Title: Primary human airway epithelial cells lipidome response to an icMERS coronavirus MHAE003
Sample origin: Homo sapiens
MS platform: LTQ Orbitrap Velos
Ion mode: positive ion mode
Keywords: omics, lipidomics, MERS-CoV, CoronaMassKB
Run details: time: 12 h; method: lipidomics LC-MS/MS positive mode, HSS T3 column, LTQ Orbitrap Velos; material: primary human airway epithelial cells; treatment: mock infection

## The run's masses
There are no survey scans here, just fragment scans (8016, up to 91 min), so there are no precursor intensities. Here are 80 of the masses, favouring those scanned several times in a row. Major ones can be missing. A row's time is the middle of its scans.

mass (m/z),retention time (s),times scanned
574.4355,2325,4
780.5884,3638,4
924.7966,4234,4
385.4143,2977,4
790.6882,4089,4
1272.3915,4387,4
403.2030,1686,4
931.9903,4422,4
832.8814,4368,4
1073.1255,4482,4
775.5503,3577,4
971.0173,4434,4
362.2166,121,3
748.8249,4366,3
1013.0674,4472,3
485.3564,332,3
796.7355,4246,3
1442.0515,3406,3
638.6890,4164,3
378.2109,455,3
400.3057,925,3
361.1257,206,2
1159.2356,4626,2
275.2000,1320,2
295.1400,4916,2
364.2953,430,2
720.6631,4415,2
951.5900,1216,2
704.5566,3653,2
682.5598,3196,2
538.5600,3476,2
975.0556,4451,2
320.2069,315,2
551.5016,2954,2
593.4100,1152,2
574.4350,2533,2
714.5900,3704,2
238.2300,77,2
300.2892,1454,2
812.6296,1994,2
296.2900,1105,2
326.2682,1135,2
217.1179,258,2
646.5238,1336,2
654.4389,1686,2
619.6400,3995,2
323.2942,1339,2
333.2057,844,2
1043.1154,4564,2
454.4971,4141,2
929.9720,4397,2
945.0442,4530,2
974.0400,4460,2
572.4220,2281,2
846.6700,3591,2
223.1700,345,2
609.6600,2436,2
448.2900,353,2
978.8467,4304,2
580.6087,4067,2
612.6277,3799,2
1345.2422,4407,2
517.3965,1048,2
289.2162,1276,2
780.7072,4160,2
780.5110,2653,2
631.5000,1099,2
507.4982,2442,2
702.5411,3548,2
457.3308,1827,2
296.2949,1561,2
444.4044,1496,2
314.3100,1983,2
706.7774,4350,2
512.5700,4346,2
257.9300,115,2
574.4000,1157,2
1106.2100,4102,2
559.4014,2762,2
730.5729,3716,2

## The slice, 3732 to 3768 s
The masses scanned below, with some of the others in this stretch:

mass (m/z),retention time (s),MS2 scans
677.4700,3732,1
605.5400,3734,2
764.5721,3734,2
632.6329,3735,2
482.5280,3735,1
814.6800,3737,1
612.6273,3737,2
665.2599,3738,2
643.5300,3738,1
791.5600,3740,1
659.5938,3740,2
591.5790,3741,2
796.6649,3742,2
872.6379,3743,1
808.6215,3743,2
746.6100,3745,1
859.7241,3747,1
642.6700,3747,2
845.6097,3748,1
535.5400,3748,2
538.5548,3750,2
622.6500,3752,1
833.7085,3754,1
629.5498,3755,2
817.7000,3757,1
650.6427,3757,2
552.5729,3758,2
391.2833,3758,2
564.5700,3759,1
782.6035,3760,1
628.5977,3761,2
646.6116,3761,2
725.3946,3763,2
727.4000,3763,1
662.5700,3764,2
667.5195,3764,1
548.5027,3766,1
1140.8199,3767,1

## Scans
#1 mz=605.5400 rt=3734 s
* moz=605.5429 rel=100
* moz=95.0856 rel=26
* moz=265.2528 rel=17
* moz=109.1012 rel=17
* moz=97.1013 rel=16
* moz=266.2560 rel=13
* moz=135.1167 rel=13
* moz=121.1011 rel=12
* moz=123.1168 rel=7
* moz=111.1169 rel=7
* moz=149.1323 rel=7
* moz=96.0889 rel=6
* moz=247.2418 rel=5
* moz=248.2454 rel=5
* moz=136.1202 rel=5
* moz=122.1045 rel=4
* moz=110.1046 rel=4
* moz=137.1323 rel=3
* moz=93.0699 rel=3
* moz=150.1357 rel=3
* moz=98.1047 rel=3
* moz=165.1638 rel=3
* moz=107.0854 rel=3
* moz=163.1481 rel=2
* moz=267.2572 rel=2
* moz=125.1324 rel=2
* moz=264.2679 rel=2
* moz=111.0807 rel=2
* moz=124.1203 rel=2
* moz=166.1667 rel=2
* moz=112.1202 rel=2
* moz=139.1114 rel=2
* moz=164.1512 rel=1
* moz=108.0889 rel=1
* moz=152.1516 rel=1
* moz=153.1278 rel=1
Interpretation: Ion formula probably C39H71O4+.

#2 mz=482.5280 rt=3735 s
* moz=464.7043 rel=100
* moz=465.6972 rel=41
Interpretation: Ion formula C32H68NO+; adduct and structure open. This scan alone may not settle the call.

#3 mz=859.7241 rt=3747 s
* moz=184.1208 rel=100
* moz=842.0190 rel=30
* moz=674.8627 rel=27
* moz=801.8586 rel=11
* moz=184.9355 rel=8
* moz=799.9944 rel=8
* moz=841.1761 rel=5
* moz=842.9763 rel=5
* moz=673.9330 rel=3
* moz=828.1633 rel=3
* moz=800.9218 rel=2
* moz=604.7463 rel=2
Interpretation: Likely the lipid SM 44:1;O3 (C49H99N2O7P, [M+H]+). This scan alone may not settle the call.

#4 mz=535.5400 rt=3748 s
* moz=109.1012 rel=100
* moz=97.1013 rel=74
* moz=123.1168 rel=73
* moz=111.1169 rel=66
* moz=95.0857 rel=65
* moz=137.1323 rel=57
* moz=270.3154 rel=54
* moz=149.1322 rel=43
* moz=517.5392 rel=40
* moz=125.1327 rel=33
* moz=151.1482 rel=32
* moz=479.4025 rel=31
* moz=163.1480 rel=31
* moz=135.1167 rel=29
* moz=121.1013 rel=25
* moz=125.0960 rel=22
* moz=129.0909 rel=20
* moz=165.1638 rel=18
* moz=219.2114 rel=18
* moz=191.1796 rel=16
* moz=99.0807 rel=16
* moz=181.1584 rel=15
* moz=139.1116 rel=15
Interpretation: Small ions: 165.1638 C12H21+, 163.1480 C12H19+, 151.1482 C11H19+, 149.1322 C11H17+, 137.1323 C10H17+, 135.1167 C10H15+, 125.1327 C9H17+, 123.1168 C9H15+, 121.1013 C9H13+, 111.1169 C8H15+, 109.1012 C8H13+, 97.1013 C7H13+, 95.0857 C7H11+. Formula candidates: C36H71O2+, score 0.23.

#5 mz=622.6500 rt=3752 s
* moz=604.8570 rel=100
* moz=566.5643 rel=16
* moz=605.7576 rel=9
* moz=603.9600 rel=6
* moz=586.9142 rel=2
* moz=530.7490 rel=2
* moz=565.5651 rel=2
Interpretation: Likely inorganic or metal-containing ion. This scan alone may not settle the call.

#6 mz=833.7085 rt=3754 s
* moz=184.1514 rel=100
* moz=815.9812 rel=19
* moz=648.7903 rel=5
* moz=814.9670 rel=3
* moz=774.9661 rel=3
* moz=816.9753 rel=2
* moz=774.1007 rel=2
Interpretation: Ion formula C47H98N2O7P+; adduct and structure open. This scan alone may not settle the call. Some main peaks are unassigned, so the spectrum may be mixed.

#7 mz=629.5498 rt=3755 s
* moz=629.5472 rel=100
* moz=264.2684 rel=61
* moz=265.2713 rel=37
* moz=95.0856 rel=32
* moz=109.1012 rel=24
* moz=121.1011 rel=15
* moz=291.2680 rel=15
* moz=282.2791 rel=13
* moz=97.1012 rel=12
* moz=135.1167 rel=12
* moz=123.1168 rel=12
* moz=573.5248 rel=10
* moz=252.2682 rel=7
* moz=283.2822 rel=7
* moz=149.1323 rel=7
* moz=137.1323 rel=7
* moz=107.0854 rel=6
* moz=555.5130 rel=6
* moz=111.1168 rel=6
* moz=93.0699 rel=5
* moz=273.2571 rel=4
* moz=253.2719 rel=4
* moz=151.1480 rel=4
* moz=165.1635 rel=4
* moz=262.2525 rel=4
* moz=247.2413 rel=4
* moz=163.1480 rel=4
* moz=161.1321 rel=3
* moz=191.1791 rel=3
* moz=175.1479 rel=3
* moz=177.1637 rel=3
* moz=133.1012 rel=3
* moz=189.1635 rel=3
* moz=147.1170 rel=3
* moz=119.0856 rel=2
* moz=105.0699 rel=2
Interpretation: Likely inorganic or metal-containing ion. This scan alone may not settle the call.

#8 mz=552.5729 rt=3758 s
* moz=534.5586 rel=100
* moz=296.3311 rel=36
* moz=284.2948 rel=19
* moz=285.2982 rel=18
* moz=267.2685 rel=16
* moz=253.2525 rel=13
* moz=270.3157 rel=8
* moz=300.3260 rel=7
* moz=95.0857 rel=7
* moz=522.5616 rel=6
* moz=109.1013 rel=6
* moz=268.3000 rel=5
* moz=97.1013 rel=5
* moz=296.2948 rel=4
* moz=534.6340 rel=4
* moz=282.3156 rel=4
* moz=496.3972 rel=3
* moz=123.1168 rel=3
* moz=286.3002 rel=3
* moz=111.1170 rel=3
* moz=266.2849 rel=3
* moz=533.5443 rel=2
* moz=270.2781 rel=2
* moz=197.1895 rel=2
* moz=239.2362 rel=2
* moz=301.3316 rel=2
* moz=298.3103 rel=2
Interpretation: Ion C36H74NO2+, likely [M+H]+ of C36H73NO2; structure open.
Structure candidates for C36H73NO2 [M+H]+, most likely first: N-(1-hydroxyoctadecan-2-yl)octadecanamide, CCCCCCCCCCCCCCCCCC(=O)NC(CO)CCCCCCCCCCCCCCCC: 0.08; CCCCCCCCCCCCCCCCCCNC(CO)C(=O)CCCCCCCCCCCCCCC (in silico): 0.06; other: 0.86
Peak formulas, by exact mass: 534.5586: C36H72NO+ (H2O lost); 522.5616: C35H72NO+ (CH2O lost); 300.3260: C19H42NO+; 296.3311: C20H42N+; 296.2948: C19H38NO+; 284.2948: C18H38NO+; 270.3157: C18H40N+; 268.3000: C18H38N+; 267.2685: C18H35O+; 253.2525: C17H33O+; 109.1013: C8H13+; 97.1013: C7H13+; 95.0857: C7H11+

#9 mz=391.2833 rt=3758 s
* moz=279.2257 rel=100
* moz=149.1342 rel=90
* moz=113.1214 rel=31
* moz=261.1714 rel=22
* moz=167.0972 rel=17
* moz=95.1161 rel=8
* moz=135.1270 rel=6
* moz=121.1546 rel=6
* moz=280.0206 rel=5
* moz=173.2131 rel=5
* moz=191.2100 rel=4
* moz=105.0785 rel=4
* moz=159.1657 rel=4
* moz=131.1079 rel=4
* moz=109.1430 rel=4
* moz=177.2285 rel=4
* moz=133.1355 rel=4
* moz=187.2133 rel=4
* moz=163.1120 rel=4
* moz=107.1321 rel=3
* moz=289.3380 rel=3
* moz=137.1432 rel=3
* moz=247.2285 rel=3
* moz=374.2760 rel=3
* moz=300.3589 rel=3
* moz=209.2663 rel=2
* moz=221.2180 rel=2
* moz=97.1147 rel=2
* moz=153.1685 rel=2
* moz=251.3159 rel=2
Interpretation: Ion formula C24H39O4+; adduct and structure open. This scan alone may not settle the call. Some main peaks are unassigned, so the spectrum may be mixed.

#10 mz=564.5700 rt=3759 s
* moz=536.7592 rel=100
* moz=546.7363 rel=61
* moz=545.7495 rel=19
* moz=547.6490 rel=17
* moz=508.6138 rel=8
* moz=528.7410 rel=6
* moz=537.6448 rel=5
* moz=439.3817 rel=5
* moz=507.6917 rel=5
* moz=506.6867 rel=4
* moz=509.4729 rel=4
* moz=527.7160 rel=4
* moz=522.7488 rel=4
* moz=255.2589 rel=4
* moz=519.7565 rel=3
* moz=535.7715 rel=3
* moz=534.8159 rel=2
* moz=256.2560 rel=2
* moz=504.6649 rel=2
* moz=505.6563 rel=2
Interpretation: Ion formula probably C37H74NO2+. This scan alone may not settle the call.

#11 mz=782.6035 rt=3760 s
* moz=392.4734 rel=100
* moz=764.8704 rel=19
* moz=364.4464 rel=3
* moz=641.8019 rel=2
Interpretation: Ion formula probably C45H85NO7P+. Some main peaks are unassigned, so the spectrum may be mixed.

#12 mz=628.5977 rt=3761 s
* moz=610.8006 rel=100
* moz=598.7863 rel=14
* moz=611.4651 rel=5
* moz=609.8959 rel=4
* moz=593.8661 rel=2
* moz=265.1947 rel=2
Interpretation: Likely inorganic or metal-containing ion. This scan alone may not settle the call.

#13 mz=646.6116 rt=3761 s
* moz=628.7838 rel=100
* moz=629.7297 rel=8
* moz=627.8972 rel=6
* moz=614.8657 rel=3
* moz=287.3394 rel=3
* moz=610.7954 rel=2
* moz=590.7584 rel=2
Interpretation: Ion formula C42H80NO3+; adduct and structure open. This scan alone may not settle the call. Some main peaks are unassigned, so the spectrum may be mixed.

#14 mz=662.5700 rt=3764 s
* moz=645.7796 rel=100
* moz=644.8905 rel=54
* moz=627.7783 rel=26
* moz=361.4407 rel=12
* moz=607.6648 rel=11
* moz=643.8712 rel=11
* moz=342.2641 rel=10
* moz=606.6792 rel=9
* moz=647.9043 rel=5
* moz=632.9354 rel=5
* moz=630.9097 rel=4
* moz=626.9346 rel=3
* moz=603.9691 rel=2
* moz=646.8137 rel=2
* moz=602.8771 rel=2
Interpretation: Ion formula C41H76NO5+; adduct and structure open. This scan alone may not settle the call.

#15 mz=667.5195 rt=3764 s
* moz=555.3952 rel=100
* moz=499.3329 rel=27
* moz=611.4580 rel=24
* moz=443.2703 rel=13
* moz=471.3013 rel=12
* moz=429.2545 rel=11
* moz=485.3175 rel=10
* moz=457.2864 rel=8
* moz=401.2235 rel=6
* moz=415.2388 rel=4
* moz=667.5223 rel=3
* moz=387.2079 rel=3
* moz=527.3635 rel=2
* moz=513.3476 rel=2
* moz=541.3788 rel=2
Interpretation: Ion formula probably C43H72O3P+.
Peak formulas, by exact mass: 667.5223: C43H72O3P+ (precursor); 611.4580: C39H64O3P+ (C4H8 lost); 555.3952: C35H56O3P+; 499.3329: C31H48O3P+; 485.3175: C30H46O3P+; 471.3013: C29H44O3P+; 457.2864: C28H42O3P+; 443.2703: C27H40O3P+; 429.2545: C26H38O3P+; 401.2235: C24H34O3P+

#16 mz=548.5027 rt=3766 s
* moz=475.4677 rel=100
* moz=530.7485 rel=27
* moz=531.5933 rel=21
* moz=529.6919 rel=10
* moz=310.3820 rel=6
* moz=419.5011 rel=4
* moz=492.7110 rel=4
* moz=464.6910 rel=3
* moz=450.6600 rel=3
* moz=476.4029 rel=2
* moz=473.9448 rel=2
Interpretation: Ion formula probably C35H66NO3+. This scan alone may not settle the call. Some main peaks are unassigned, so the spectrum may be mixed.

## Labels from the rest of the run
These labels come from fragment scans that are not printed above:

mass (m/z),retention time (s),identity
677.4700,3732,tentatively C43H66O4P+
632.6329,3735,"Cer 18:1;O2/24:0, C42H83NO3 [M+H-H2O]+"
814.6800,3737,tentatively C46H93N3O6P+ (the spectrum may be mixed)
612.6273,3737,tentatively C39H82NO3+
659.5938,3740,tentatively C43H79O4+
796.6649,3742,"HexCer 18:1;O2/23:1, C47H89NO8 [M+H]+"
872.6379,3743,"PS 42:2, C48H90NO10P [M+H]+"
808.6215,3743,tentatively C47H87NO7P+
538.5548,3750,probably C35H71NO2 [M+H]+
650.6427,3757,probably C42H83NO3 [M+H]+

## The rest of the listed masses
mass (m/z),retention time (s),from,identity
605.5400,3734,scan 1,perhaps an isotope peak of C39H71O4+
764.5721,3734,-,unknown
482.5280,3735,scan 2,probably C32H68NO+
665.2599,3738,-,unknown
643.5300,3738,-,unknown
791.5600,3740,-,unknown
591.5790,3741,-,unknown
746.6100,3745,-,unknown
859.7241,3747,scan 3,"likely SM 44:1;O3, C49H99N2O7P [M+H]+"
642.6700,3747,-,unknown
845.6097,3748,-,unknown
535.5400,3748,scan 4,unknown
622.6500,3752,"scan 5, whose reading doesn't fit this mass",unknown
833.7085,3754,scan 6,probably C47H98N2O7P+ (the spectrum may be mixed)
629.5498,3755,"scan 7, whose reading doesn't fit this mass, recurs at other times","unknown (perhaps background, or a peak's tail)"
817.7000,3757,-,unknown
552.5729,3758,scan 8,probably C36H73NO2 [M+H]+
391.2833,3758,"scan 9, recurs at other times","probably C24H39O4+ (the spectrum may be mixed) (perhaps background, or a peak's tail)"
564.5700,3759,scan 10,tentatively C37H74NO2+
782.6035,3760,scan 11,tentatively C45H85NO7P+ (the spectrum may be mixed)
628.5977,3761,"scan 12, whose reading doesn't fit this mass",unknown
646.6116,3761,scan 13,probably C42H80NO3+ (the spectrum may be mixed)
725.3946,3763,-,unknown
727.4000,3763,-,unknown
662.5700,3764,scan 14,probably C41H76NO5+
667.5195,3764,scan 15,tentatively C43H72O3P+
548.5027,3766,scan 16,tentatively C35H66NO3+ (the spectrum may be mixed)
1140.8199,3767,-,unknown